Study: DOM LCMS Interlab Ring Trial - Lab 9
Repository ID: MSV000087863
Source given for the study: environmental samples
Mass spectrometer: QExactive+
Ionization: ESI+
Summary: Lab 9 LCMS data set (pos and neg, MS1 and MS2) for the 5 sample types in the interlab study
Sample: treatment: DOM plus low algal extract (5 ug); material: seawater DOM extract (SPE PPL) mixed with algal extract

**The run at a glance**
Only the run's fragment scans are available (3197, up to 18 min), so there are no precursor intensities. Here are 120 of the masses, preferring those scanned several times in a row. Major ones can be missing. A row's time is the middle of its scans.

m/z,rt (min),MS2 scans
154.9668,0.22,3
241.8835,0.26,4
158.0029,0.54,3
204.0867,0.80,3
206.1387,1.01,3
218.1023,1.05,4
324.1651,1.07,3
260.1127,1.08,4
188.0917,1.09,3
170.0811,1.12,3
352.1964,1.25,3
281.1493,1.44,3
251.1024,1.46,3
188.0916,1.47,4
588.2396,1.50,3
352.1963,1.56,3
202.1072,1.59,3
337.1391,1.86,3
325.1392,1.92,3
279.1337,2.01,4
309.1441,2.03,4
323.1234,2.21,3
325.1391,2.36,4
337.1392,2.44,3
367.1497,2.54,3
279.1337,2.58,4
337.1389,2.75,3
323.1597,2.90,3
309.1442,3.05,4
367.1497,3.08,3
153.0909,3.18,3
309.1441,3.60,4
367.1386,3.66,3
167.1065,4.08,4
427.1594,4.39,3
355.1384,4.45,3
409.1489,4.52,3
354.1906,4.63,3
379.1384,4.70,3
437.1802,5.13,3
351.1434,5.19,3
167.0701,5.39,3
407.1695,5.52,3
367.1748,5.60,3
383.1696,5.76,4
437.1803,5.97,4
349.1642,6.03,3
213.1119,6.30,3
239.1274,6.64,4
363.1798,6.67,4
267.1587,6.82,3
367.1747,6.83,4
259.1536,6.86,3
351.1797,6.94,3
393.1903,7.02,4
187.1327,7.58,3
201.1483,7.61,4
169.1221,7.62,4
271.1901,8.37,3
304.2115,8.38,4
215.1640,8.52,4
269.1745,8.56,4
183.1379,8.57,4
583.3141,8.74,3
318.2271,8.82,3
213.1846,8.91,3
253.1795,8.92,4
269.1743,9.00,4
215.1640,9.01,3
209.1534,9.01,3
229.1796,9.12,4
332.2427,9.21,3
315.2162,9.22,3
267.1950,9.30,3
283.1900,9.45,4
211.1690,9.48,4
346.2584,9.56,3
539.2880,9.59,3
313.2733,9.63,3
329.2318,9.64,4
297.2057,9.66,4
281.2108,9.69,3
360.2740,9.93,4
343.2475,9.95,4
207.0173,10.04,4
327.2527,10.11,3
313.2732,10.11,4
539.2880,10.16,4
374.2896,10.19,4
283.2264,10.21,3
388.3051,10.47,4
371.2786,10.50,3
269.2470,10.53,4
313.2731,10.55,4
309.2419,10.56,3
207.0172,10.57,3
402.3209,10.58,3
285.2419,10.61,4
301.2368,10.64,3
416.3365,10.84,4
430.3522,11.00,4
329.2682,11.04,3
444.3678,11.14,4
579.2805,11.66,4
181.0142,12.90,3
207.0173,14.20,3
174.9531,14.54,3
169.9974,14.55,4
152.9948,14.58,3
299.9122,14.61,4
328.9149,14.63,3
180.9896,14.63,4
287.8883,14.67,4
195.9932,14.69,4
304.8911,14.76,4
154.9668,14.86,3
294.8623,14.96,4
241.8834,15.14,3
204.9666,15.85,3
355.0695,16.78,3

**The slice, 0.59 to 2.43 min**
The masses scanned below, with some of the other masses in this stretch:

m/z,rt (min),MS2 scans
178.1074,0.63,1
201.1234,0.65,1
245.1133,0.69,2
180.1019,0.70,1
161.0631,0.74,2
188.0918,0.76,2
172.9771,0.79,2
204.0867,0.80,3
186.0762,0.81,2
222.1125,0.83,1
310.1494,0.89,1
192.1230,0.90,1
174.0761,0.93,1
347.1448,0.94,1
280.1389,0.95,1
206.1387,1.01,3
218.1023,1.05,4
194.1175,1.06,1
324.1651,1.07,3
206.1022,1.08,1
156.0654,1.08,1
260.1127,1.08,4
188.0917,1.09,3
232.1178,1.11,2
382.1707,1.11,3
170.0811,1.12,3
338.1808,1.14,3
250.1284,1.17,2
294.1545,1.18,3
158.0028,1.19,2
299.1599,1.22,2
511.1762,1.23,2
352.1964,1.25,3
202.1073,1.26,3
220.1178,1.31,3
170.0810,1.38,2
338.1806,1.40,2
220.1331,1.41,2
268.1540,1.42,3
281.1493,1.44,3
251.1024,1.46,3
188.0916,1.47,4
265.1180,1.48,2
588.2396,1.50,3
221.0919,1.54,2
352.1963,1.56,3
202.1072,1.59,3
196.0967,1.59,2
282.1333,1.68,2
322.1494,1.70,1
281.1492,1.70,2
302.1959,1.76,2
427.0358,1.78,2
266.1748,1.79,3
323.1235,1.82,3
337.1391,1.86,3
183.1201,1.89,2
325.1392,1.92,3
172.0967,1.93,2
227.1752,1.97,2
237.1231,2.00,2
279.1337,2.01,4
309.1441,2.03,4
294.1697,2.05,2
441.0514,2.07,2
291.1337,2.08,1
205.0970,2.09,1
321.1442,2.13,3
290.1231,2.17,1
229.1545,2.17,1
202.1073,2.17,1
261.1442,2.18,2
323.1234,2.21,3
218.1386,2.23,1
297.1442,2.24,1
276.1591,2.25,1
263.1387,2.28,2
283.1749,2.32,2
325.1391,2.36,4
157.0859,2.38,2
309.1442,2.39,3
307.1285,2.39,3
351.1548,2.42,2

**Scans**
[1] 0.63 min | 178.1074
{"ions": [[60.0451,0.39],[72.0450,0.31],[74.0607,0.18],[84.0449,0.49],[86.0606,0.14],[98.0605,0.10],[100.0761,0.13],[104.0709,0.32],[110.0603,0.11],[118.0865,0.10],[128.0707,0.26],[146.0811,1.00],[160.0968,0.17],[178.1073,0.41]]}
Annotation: Ion C7H16NO4+, likely [M+H]+ of C7H15NO4; structure open. (p = 0.92).
Peak assignments:
60.0451 = C2H6NO+
72.0450 = C3H6NO+
74.0607 = C3H8NO+
84.0449 = C4H6NO+
86.0606 = C4H8NO+ loss of C3H8O3
98.0605 = C5H8NO+
100.0761 = C5H10NO+ loss of C2H6O3
104.0709 = C4H10NO2+ loss of C3H6O2
110.0603 = C6H8NO+
118.0865 = C5H12NO2+ loss of C2H4O2
128.0707 = C6H10NO2+
146.0811 = C6H12NO3+ loss of CH4O
160.0968 = C7H14NO3+ loss of H2O
178.1073 = precursor

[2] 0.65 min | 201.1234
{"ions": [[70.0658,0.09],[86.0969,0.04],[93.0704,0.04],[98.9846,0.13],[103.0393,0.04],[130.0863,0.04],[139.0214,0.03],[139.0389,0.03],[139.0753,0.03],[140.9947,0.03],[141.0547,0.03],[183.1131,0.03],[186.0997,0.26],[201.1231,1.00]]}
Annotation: The ion is C9H17N2O3+. (p = 0.97).
Peak assignments:
70.0658 = C4H8N+
86.0969 = C5H12N+
93.0704 = C7H9+
103.0393 = C4H7O3+ loss of C5H10N2
130.0863 = C6H12NO2+ loss of C3H5NO
139.0753 = C8H11O2+ loss of CH6N2O
141.0547 = C7H9O3+ loss of C2H8N2
183.1131 = C9H15N2O2+ loss of H2O
201.1231 = precursor

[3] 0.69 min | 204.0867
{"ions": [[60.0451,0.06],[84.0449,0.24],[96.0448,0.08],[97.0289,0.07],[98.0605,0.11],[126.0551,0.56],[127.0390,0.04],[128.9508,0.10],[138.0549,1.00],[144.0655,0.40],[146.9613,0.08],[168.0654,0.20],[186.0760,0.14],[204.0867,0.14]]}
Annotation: [M+H-H2O]+, C8H15NO6, CC(O)=NC1C(O)OC(CO)C(O)C1O, N-acetylglucosamine [level 2] The isomer N-Acetyl-D-Mannosamine (CC(=O)NC(C=O)C(O)C(O)C(O)CO) fits about as well.
Peak assignments:
60.0451 = C2H6NO+
84.0449 = C4H6NO+
96.0448 = C5H6NO+
97.0289 = C5H5O2+
98.0605 = C5H8NO+
126.0551 = C6H8NO2+ loss of C2H6O3
127.0390 = C6H7O3+ loss of C2H7NO2
138.0549 = C7H8NO2+
144.0655 = C6H10NO3+ loss of C2H4O2
168.0654 = C8H10NO3+ loss of 2 H2O
186.0760 = C8H12NO4+ loss of H2O
204.0867 = precursor

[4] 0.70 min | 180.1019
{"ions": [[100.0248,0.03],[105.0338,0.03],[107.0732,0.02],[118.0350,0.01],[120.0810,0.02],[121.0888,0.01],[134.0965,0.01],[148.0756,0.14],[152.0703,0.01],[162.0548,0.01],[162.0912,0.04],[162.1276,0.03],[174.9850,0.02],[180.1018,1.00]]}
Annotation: Ion C10H14NO2+, likely [M+H]+ of C10H13NO2; structure open. (p = 0.96).
Peak assignments:
105.0338 = C7H5O+ loss of C3H9NO
107.0732 = C7H9N+•
120.0810 = C8H10N+ loss of C2H4O2
134.0965 = C9H12N+ loss of CH2O2
148.0756 = C9H10NO+ loss of CH4O
152.0703 = C8H10NO2+ loss of C2H4
162.0912 = C10H12NO+ loss of H2O
180.1018 = precursor

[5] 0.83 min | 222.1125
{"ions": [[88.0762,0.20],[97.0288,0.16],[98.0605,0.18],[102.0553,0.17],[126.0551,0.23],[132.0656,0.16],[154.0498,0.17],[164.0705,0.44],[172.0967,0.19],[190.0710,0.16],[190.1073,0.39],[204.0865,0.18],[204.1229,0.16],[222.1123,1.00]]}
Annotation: The ion is C12H16NO3+. (p = 0.94).
Ranked candidates for C12H17NO4 [M+H-H2O]+:
0.29 CC(CO)NC(Cc1ccc(O)cc1)C(=O)O
0.71 none of these
Peak assignments:
88.0762 = C4H10NO+
97.0288 = C5H5O2+
98.0605 = C5H8NO+
102.0553 = C4H8NO2+
126.0551 = C6H8NO2+ loss of C6H8O
132.0656 = C5H10NO3+ loss of C7H6
154.0498 = C7H8NO3+ loss of C5H8
164.0705 = C9H10NO2+ loss of C3H6O
172.0967 = C8H14NO3+ loss of C4H2
222.1123 = precursor

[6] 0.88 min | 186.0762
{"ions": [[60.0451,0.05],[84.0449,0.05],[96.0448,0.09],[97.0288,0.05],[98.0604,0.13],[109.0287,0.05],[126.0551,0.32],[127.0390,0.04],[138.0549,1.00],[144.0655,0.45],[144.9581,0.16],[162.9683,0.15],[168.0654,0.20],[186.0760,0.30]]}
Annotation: Appears at about the same time as scan 3, and the two masses fit one molecule, C8H15NO6, as [M+H-H2O]+ there and [M+H-2H2O]+ here. The ion is then C8H12NO4+.
Peak assignments:
60.0451 = C2H6NO+
84.0449 = C4H6NO+
96.0448 = C5H6NO+ loss of C3H6O3
97.0288 = C5H5O2+ loss of C3H7NO2
98.0604 = C5H8NO+ loss of C3H4O3
109.0287 = C6H5O2+ loss of C2H7NO2
126.0551 = C6H8NO2+ loss of C2H4O2
127.0390 = C6H7O3+ loss of C2H5NO
138.0549 = C7H8NO2+ loss of CH4O2
144.0655 = C6H10NO3+ loss of C2H2O
168.0654 = C8H10NO3+ loss of H2O
186.0760 = precursor

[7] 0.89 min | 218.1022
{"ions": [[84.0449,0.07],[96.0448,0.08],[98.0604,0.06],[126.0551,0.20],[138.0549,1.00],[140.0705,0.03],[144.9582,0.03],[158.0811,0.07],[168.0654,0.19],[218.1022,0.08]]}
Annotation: The ion is C9H16NO5+. May be an in-source fragment. (p = 1.00).
Peak assignments:
84.0449 = C4H6NO+
96.0448 = C5H6NO+
98.0604 = C5H8NO+
126.0551 = C6H8NO2+ loss of C3H8O3
138.0549 = C7H8NO2+
158.0811 = C7H12NO3+ loss of C2H4O2
168.0654 = C8H10NO3+
218.1022 = precursor

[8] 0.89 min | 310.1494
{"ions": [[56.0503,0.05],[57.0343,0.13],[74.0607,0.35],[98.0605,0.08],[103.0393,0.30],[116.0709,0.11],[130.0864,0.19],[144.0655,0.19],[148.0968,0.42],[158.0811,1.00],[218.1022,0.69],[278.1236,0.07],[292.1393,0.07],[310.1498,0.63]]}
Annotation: The ion is C12H24NO8+. (p = 0.97).
Peak assignments:
56.0503 = C3H6N+
57.0343 = C3H5O+
74.0607 = C3H8NO+
98.0605 = C5H8NO+
103.0393 = C4H7O3+
116.0709 = C5H10NO2+
130.0864 = C6H12NO2+
144.0655 = C6H10NO3+
148.0968 = C6H14NO3+
158.0811 = C7H12NO3+
218.1022 = C9H16NO5+ loss of C3H8O3
278.1236 = C11H20NO7+ loss of CH4O
292.1393 = C12H22NO7+ loss of H2O
310.1498 = precursor

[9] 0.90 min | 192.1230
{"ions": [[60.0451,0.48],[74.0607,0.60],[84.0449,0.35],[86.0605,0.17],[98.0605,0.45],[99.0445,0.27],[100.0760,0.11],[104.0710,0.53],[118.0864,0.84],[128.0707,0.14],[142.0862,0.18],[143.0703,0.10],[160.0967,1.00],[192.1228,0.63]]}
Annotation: The ion is C8H18NO4+. (p = 1.00).
Peak assignments:
60.0451 = C2H6NO+
74.0607 = C3H8NO+
84.0449 = C4H6NO+
86.0605 = C4H8NO+
98.0605 = C5H8NO+
99.0445 = C5H7O2+
100.0760 = C5H10NO+ loss of C3H8O3
104.0710 = C4H10NO2+ loss of C4H8O2
118.0864 = C5H12NO2+ loss of C3H6O2
128.0707 = C6H10NO2+
142.0862 = C7H12NO2+
143.0703 = C7H11O3+
160.0967 = C7H14NO3+ loss of CH4O
192.1228 = precursor

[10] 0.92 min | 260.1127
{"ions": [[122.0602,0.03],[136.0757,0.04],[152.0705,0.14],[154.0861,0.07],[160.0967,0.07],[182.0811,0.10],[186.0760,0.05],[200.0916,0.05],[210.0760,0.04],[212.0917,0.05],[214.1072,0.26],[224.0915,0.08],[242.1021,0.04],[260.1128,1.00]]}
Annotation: Ion C11H18NO6+, likely [M+H]+ of C11H17NO6; structure open. (p = 0.97). Likely class: Carboxylic acids and derivatives.
Peak assignments:
122.0602 = C7H8NO+
136.0757 = C8H10NO+
152.0705 = C8H10NO2+
154.0861 = C8H12NO2+
160.0967 = C7H14NO3+
182.0811 = C9H12NO3+ loss of C2H6O3
186.0760 = C8H12NO4+ loss of C3H6O2
200.0916 = C9H14NO4+ loss of C2H4O2
210.0760 = C10H12NO4+
212.0917 = C10H14NO4+ loss of CH4O2
214.1072 = C10H16NO4+ loss of CH2O2
224.0915 = C11H14NO4+ loss of 2 H2O
242.1021 = C11H16NO5+ loss of H2O
260.1128 = precursor

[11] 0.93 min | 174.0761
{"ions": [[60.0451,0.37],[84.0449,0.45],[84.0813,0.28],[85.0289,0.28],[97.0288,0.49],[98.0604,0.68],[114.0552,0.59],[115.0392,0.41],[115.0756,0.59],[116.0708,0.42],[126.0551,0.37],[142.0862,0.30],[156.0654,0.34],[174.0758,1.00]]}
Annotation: The ion is C7H12NO4+. (p = 1.00).
Peak assignments:
60.0451 = C2H6NO+
84.0449 = C4H6NO+ loss of C3H6O3
84.0813 = C5H10N+ loss of C2H2O4
85.0289 = C4H5O2+ loss of C3H7NO2
97.0288 = C5H5O2+ loss of C2H7NO2
98.0604 = C5H8NO+ loss of C2H4O3
114.0552 = C5H8NO2+ loss of C2H4O2
115.0392 = C5H7O3+ loss of C2H5NO
115.0756 = C6H11O2+ loss of CHNO2
116.0708 = C5H10NO2+ loss of C2H2O2
126.0551 = C6H8NO2+ loss of CH4O2
156.0654 = C7H10NO3+ loss of H2O
174.0758 = precursor

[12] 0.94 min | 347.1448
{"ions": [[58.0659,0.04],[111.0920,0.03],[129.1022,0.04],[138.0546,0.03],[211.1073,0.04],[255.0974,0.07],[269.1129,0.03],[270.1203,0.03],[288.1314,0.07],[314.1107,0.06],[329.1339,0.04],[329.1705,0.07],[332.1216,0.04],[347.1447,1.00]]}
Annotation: Ion C14H23N2O8+, likely [M+H]+ of C14H22N2O8; structure open. (p = 0.91).
Peak assignments:
58.0659 = C3H8N+
111.0920 = C6H11N2+
129.1022 = C6H13N2O+
138.0546 = C7H8NO2+
211.1073 = C10H15N2O3+
255.0974 = C11H15N2O5+ loss of C3H8O3
269.1129 = C12H17N2O5+ loss of C2H6O3
288.1314 = C12H20N2O6+•
314.1107 = C13H18N2O7+•
332.1216 = C13H20N2O8+•
347.1447 = precursor

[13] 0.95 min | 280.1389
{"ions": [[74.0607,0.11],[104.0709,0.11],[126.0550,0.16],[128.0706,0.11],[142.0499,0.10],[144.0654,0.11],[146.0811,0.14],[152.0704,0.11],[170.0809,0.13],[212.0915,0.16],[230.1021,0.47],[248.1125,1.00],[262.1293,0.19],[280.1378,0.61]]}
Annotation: Ion C11H22NO7+, likely [M+H]+ of C11H21NO7; structure open. (p = 0.94). Likely class: Organooxygen compounds.
Peak assignments:
74.0607 = C3H8NO+
104.0709 = C4H10NO2+
126.0550 = C6H8NO2+
128.0706 = C6H10NO2+
142.0499 = C6H8NO3+
144.0654 = C6H10NO3+
146.0811 = C6H12NO3+
152.0704 = C8H10NO2+
170.0809 = C8H12NO3+
212.0915 = C10H14NO4+
230.1021 = C10H16NO5+
248.1125 = C10H18NO6+ loss of CH4O
262.1293 = C11H20NO6+ loss of H2O
280.1378 = precursor

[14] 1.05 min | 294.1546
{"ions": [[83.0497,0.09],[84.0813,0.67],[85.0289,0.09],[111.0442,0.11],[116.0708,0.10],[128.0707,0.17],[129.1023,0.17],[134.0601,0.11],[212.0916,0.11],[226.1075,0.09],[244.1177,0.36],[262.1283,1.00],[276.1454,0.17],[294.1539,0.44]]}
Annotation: Ion C12H24NO7+, likely [M+H]+ of C12H23NO7; structure open. (p = 0.97). Likely class: Organooxygen compounds.
Peak assignments:
83.0497 = C5H7O+
84.0813 = C5H10N+
85.0289 = C4H5O2+
111.0442 = C6H7O2+
116.0708 = C5H10NO2+
128.0707 = C6H10NO2+
134.0601 = C8H8NO+
212.0916 = C10H14NO4+
226.1075 = C11H16NO4+
244.1177 = C11H18NO5+
262.1283 = C11H20NO6+ loss of CH4O
276.1454 = C12H22NO6+ loss of H2O
294.1539 = precursor

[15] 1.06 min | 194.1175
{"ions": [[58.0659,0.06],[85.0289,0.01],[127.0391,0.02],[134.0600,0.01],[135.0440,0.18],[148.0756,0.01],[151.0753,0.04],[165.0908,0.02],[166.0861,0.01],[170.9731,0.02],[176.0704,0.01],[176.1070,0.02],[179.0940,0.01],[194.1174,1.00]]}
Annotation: The ion is C11H16NO2+. (p = 1.00).
Ranked candidates for C11H15NO2 [M+H]+:
0.27 3,4-Methylenedioxy-N-methylamphetamine (MDMA), CNC(C)Cc1ccc2c(c1)OCO2
0.07 7-methoxy-2-methyl-3,4-dihydro-1H-isoquinolin-6-ol, COc1cc2c(cc1O)CCN(C)C2
0.04 n-methylsalsolinol, CC1c2cc(O)c(O)cc2CCN1C
0.03 Corypalline, COc1cc2c(cc1O)CN(C)CC2
0.59 none of these
Peak assignments:
58.0659 = C3H8N+
85.0289 = C4H5O2+
134.0600 = C8H8NO+ loss of C3H8O
135.0440 = C8H7O2+ loss of C3H9N
148.0756 = C9H10NO+ loss of C2H6O
151.0753 = C9H11O2+ loss of C2H5N
165.0908 = C10H13O2+ loss of CH3N
166.0861 = C9H12NO2+ loss of C2H4
176.1070 = C11H14NO+ loss of H2O
194.1174 = precursor

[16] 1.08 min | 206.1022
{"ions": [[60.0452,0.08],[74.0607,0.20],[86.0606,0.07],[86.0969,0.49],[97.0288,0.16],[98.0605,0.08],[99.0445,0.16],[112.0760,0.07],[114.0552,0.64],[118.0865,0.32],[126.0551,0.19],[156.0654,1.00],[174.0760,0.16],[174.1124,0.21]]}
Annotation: The ion is C8H16NO5+. (p = 1.00).
Peak assignments:
60.0452 = C2H6NO+
74.0607 = C3H8NO+
86.0606 = C4H8NO+
86.0969 = C5H12N+
97.0288 = C5H5O2+
98.0605 = C5H8NO+
99.0445 = C5H7O2+
112.0760 = C6H10NO+ loss of C2H6O4
114.0552 = C5H8NO2+ loss of C3H8O3
118.0865 = C5H12NO2+ loss of C3H4O3
126.0551 = C6H8NO2+
156.0654 = C7H10NO3+
174.0760 = C7H12NO4+ loss of CH4O

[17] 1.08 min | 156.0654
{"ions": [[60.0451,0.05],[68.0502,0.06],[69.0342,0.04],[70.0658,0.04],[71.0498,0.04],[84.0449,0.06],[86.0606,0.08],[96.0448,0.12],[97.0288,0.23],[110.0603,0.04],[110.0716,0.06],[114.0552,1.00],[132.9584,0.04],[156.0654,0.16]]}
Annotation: The ion is C7H10NO3+. May be an in-source fragment. (p = 0.99).
Peak assignments:
60.0451 = C2H6NO+ loss of C5H4O2
68.0502 = C4H6N+ loss of C3H4O3
84.0449 = C4H6NO+ loss of C3H4O2
86.0606 = C4H8NO+ loss of C3H2O2
96.0448 = C5H6NO+ loss of C2H4O2
97.0288 = C5H5O2+ loss of C2H5NO
114.0552 = C5H8NO2+ loss of C2H2O
156.0654 = precursor

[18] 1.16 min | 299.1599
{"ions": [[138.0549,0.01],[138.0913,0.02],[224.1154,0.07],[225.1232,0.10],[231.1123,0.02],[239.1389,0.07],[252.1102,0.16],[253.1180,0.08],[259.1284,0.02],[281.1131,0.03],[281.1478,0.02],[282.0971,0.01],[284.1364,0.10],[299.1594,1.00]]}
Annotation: Ion C14H23N2O5+, likely [M+H]+ of C14H22N2O5; structure open. (p = 0.96). Likely class: Carboxylic acids and derivatives.
Peak assignments:
138.0549 = C7H8NO2+
138.0913 = C8H12NO+
224.1154 = C11H16N2O3+•
225.1232 = C11H17N2O3+ loss of C3H6O2
239.1389 = C12H19N2O3+ loss of C2H4O2
252.1102 = C12H16N2O4+•
253.1180 = C12H17N2O4+ loss of C2H6O
284.1364 = C13H20N2O5+•
299.1594 = precursor

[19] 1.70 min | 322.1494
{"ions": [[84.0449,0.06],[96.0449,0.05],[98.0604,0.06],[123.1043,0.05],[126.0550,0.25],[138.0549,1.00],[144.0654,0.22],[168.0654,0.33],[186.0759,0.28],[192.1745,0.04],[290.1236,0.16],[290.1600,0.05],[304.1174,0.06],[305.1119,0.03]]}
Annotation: Ion C13H24NO8+, likely [M+H]+ of C13H23NO8; structure open. (p = 0.97). Likely class: Organooxygen compounds.
Peak assignments:
84.0449 = C4H6NO+
96.0449 = C5H6NO+
98.0604 = C5H8NO+
126.0550 = C6H8NO2+
138.0549 = C7H8NO2+
144.0654 = C6H10NO3+
168.0654 = C8H10NO3+
186.0759 = C8H12NO4+
290.1236 = C12H20NO7+ loss of CH4O

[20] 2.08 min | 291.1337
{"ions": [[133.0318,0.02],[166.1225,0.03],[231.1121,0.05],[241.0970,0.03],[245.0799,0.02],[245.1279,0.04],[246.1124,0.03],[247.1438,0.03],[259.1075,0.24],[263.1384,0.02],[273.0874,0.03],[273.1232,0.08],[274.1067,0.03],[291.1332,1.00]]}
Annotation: The ion is C15H19N2O4+. (p = 0.99).
Peak assignments:
166.1225 = C10H16NO+
241.0970 = C14H13N2O2+
246.1124 = C14H16NO3+ loss of CH3NO
247.1438 = C14H19N2O2+ loss of CO2
259.1075 = C14H15N2O3+ loss of CH4O
273.1232 = C15H17N2O3+ loss of H2O
291.1332 = precursor

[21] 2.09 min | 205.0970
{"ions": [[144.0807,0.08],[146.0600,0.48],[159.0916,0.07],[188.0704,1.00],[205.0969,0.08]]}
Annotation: Level 2: Tryptophan | C11H12N2O2 | [M+H]+ | NC(Cc1c[nH]c2ccccc12)C(=O)O Alternative with the same formula: O=C(O)CNCc1c[nH]c2ccccc12.
Peak assignments:
144.0807 = C10H10N+ loss of CH3NO2
146.0600 = C9H8NO+ loss of C2H5NO
159.0916 = C10H11N2+ loss of CH2O2
188.0704 = C11H10NO2+ loss of NH3
205.0969 = precursor

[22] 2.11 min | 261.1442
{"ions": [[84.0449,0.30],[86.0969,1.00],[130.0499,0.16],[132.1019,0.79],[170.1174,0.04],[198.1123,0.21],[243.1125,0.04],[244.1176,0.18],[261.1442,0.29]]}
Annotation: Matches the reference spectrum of gamma-Glutamylleucine. Formula C11H20N2O5, ion [M+H]+, structure CC(C)CC(NC(=O)CCC(N)C(=O)O)C(=O)O. Stereochemistry is not determined.
Peak assignments:
84.0449 = C4H6NO+
86.0969 = C5H12N+
130.0499 = C5H8NO3+
132.1019 = C6H14NO2+
170.1174 = C9H16NO2+ loss of C2H5NO3
198.1123 = C10H16NO3+ loss of CH5NO2
244.1176 = C11H18NO5+ loss of NH3
261.1442 = precursor

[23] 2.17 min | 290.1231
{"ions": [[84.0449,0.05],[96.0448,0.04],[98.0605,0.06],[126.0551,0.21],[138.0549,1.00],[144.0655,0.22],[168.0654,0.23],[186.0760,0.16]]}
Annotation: The ion is C12H20NO7+. (p = 1.00).
Peak assignments:
84.0449 = C4H6NO+
96.0448 = C5H6NO+
98.0605 = C5H8NO+
126.0551 = C6H8NO2+
138.0549 = C7H8NO2+
144.0655 = C6H10NO3+
168.0654 = C8H10NO3+
186.0760 = C8H12NO4+

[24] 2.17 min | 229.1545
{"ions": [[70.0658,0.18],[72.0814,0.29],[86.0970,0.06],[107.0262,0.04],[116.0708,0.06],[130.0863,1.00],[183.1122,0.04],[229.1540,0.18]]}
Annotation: Ion C11H21N2O3+, likely [M+H]+ of C11H20N2O3; structure open. (p = 0.99). Likely class: Carboxylic acids and derivatives.
Peak assignments:
70.0658 = C4H8N+
72.0814 = C4H10N+
86.0970 = C5H12N+
116.0708 = C5H10NO2+
130.0863 = C6H12NO2+ loss of C5H9NO
229.1540 = precursor

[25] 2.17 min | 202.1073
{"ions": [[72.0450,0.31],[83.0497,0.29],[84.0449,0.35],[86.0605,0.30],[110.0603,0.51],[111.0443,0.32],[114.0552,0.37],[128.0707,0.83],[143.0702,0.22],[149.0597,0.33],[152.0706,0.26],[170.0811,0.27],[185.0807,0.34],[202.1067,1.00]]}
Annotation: The ion is C9H16NO4+. (p = 1.00).
Peak assignments:
72.0450 = C3H6NO+
83.0497 = C5H7O+
84.0449 = C4H6NO+
86.0605 = C4H8NO+
110.0603 = C6H8NO+ loss of C3H8O3
111.0443 = C6H7O2+ loss of C3H9NO2
114.0552 = C5H8NO2+ loss of C4H8O2
128.0707 = C6H10NO2+ loss of C3H6O2
143.0702 = C7H11O3+ loss of C2H5NO
149.0597 = C9H9O2+ loss of 2 H2O + NH3
152.0706 = C8H10NO2+
170.0811 = C8H12NO3+ loss of CH4O
185.0807 = C9H13O4+ loss of NH3
202.1067 = precursor

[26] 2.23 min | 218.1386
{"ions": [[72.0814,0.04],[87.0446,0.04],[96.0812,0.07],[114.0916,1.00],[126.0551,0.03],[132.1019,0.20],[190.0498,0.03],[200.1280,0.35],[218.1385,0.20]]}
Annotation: The ion is C10H20NO4+. (p = 1.00).
Peak assignments:
87.0446 = C4H7O2+
96.0812 = C6H10N+
114.0916 = C6H12NO+
132.1019 = C6H14NO2+ loss of C4H6O2
200.1280 = C10H18NO3+ loss of H2O
218.1385 = precursor

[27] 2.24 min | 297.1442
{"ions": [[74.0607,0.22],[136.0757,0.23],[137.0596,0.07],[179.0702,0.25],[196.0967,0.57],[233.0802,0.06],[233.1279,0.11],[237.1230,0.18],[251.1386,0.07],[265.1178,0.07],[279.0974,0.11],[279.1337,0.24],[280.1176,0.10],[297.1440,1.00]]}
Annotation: Ion C14H21N2O5+, likely [M+H]+ of C14H20N2O5; structure open. (p = 0.98).
Peak assignments:
74.0607 = C3H8NO+
136.0757 = C8H10NO+
137.0596 = C8H9O2+
179.0702 = C10H11O3+
196.0967 = C10H14NO3+
237.1230 = C12H17N2O3+ loss of C2H4O2
279.1337 = C14H19N2O4+ loss of H2O
280.1176 = C14H18NO5+ loss of NH3
297.1440 = precursor

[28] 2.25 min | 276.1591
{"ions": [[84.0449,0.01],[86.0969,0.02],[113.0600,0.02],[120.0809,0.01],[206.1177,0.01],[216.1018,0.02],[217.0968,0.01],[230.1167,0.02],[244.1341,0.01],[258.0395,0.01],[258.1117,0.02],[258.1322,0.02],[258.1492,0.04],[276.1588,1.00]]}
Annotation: The ion is C16H22NO3+. (p = 0.99).
Peak assignments:
84.0449 = C4H6NO+
86.0969 = C5H12N+
113.0600 = C6H9O2+
120.0809 = C8H10N+
206.1177 = C12H16NO2+ loss of C4H6O
216.1018 = C13H14NO2+ loss of C3H8O
244.1341 = C15H18NO2+ loss of CH4O
258.1492 = C16H20NO2+ loss of H2O
276.1588 = precursor

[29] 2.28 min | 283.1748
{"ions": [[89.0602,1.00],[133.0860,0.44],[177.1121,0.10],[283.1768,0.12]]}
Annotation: [M+H]+, C12H26O7, OCCOCCOCCOCCOCCOCCO, Hexaethylene glycol [level 2].
Peak assignments:
89.0602 = C4H9O2+ (*CCOCCO)
133.0860 = C6H13O3+ (*CCOCCOCCO)
177.1121 = C8H17O4+ (*CCOCCOCCOCCO)
283.1768 = precursor

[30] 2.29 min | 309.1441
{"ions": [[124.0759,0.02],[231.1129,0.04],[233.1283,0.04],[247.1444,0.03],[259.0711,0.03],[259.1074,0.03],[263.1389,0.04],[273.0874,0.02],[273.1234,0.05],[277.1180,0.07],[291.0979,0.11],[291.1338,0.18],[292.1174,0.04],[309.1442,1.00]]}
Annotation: The ion is C15H21N2O5+. (p = 1.00).
Peak assignments:
124.0759 = C7H10NO+
231.1129 = C13H15N2O2+ loss of C2H6O3
233.1283 = C13H17N2O2+ loss of C2H4O3
247.1444 = C14H19N2O2+ loss of CH2O3
259.1074 = C14H15N2O3+
263.1389 = C14H19N2O3+ loss of CH2O2
273.1234 = C15H17N2O3+ loss of 2 H2O
277.1180 = C14H17N2O4+ loss of CH4O
291.1338 = C15H19N2O4+ loss of H2O
309.1442 = precursor

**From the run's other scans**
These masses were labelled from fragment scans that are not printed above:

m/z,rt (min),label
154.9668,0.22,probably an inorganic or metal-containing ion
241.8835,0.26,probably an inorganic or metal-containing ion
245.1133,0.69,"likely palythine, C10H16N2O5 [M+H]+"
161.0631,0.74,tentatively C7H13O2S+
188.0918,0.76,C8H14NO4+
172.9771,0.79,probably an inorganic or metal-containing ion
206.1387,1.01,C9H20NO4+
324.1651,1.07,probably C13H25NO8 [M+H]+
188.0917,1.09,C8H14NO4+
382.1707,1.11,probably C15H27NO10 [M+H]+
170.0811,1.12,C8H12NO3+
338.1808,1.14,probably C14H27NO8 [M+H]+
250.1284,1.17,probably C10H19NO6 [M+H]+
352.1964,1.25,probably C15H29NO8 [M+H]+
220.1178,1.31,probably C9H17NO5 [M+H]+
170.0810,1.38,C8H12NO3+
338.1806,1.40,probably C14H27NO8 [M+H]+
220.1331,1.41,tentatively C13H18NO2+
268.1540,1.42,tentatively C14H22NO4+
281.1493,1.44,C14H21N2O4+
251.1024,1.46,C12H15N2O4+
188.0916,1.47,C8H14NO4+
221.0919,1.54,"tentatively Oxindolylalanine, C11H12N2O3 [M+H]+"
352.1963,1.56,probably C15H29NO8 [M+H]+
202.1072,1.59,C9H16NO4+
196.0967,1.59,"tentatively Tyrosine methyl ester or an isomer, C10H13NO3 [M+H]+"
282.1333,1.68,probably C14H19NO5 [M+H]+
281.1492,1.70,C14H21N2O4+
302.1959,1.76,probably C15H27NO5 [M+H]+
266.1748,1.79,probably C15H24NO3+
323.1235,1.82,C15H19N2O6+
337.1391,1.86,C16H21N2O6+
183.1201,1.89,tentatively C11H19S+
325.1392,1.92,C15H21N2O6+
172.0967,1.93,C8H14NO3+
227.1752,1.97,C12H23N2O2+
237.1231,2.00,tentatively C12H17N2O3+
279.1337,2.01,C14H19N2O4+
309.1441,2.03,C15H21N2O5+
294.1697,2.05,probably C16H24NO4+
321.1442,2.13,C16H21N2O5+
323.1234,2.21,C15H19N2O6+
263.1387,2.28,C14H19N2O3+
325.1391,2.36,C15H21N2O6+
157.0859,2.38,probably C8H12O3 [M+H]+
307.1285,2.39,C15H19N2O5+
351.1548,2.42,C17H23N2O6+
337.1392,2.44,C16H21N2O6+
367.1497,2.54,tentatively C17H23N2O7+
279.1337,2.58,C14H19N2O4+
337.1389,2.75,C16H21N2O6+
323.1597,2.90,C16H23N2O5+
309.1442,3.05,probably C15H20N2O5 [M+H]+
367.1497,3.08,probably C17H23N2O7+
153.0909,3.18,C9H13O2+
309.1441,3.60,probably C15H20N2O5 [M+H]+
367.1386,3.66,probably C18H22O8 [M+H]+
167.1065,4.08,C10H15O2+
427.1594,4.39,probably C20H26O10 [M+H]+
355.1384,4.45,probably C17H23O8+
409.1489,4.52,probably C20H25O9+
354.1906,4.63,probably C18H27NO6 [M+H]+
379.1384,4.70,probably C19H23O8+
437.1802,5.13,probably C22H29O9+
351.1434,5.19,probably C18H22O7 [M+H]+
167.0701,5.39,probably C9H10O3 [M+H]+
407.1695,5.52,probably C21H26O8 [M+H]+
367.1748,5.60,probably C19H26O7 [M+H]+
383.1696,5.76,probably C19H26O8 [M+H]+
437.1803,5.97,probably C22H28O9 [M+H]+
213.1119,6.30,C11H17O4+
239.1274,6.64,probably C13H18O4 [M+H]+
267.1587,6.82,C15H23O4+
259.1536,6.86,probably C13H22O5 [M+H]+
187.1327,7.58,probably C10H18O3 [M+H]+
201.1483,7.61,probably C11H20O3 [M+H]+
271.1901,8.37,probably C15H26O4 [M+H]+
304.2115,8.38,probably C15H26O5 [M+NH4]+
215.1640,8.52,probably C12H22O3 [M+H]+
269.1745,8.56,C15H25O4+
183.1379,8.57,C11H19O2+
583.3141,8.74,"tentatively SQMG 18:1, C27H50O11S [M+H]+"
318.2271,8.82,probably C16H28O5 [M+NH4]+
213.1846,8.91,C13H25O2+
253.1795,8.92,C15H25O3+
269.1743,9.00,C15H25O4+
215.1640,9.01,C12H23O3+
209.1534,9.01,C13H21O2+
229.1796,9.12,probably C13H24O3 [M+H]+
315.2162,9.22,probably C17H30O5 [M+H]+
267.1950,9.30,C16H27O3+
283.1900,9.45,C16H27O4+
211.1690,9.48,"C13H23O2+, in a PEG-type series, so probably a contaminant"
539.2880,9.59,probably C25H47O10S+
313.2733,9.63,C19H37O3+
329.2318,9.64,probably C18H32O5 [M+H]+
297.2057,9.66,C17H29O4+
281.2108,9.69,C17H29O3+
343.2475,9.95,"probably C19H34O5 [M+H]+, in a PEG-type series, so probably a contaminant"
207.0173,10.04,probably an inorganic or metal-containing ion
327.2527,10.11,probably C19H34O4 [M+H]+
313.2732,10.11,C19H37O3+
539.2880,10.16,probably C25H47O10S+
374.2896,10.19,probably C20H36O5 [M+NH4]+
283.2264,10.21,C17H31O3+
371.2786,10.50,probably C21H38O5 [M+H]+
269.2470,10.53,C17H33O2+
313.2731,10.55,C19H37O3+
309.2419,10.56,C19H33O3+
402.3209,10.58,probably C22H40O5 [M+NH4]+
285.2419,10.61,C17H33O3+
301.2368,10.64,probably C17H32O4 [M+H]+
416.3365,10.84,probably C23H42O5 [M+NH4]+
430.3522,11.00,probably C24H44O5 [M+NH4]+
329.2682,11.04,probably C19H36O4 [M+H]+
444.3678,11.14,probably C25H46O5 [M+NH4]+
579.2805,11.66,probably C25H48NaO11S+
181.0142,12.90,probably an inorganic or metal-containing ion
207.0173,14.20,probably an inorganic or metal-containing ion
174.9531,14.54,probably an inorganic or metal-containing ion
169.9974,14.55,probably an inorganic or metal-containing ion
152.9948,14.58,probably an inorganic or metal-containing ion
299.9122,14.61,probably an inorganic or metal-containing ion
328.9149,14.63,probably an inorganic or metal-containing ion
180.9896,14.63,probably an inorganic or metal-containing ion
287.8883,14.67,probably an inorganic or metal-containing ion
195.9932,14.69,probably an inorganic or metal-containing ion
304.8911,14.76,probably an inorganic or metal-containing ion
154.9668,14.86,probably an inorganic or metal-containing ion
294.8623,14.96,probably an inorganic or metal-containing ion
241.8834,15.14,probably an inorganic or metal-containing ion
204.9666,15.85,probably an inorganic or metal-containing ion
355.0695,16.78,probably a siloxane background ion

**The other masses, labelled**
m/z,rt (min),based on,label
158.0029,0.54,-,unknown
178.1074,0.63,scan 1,probably C7H15NO4 [M+H]+
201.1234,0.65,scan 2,C9H17N2O3+
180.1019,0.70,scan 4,probably C10H13NO2 [M+H]+
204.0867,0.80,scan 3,"putatively N-acetylglucosamine or an isomer, C8H15NO6 [M+H-H2O]+"
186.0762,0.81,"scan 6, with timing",probably [M+H-2H2O]+ of the molecule that gives 204.0867 (putatively N-acetylglucosamine or an isomer)
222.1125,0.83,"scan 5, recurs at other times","C12H16NO3+ (perhaps background, or a peak's tail)"
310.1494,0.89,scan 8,C12H24NO8+
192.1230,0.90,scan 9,C8H18NO4+
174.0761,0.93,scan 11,C7H12NO4+
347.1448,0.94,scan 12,probably C14H22N2O8 [M+H]+
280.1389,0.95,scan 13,probably C11H21NO7 [M+H]+
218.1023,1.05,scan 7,C9H16NO5+
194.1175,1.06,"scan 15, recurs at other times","C11H16NO2+ (perhaps background, or a peak's tail)"
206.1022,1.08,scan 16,C8H16NO5+
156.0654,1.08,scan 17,C7H10NO3+
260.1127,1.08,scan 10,probably C11H17NO6 [M+H]+
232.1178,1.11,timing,probably [M+H-H2O]+ of the molecule that gives 250.1284 (C10H19NO6)
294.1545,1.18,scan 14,probably C12H23NO7 [M+H]+
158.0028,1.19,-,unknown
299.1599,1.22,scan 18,probably C14H22N2O5 [M+H]+
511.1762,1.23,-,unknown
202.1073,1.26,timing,probably [M+H-H2O]+ of the molecule that gives 220.1178 (C9H17NO5)
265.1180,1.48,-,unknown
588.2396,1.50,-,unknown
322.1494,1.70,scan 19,probably C13H23NO8 [M+H]+
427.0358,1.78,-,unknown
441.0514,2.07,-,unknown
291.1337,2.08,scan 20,C15H19N2O4+
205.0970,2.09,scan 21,"putatively Tryptophan or an isomer, C11H12N2O2 [M+H]+"
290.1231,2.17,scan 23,C12H20NO7+
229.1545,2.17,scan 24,probably C11H20N2O3 [M+H]+
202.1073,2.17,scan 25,C9H16NO4+
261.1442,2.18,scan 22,"putatively gamma-Glutamylleucine or an isomer, C11H20N2O5 [M+H]+"
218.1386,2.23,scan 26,C10H20NO4+
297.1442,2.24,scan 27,probably C14H20N2O5 [M+H]+
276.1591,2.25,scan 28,C16H22NO3+
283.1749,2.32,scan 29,"putatively Hexaethylene glycol, C12H26O7 [M+H]+, usually a lab contaminant"
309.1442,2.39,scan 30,C15H21N2O5+
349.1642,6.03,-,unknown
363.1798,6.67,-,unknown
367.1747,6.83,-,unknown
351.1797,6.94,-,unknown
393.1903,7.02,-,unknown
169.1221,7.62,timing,probably [M+H-H2O]+ of the molecule that gives 187.1327 (C10H18O3)
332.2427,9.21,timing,probably [M+NH4]+ of the molecule that gives 315.2162 (C17H30O5)
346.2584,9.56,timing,probably [M+NH4]+ of the molecule that gives 329.2318 (C18H32O5)
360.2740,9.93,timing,"probably [M+NH4]+ of the molecule that gives 343.2475 (C19H34O5), in a PEG-type series, so probably a contaminant"
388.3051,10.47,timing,probably [M+NH4]+ of the molecule that gives 371.2786 (C21H38O5)
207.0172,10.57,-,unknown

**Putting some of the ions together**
- At 0.80 min, 2 masses probably come from one molecule, putatively N-acetylglucosamine or an isomer (C8H15NO6): 204.0867 [M+H-H2O]+ and 186.0762 [M+H-2H2O]+.
- At 1.17 min, 2 masses probably come from one molecule, C10H19NO6: 250.1284 [M+H]+ and 232.1178 [M+H-H2O]+.
- At 1.31 min, 2 masses probably come from one molecule, C9H17NO5: 220.1178 [M+H]+ and 202.1073 [M+H-H2O]+.
- At 7.58 min, 2 masses probably come from one molecule, C10H18O3: 187.1327 [M+H]+ and 169.1221 [M+H-H2O]+.
- At 9.22 min, 2 masses probably come from one molecule, C17H30O5: 315.2162 [M+H]+ and 332.2427 [M+NH4]+.
- At 9.64 min, 2 masses probably come from one molecule, C18H32O5: 329.2318 [M+H]+ and 346.2584 [M+NH4]+.
- At 9.95 min, 2 masses probably come from one molecule, C19H34O5, in a PEG-type series, so probably a contaminant: 343.2475 [M+H]+ and 360.2740 [M+NH4]+.
- At 10.50 min, 2 masses probably come from one molecule, C21H38O5: 371.2786 [M+H]+ and 388.3051 [M+NH4]+.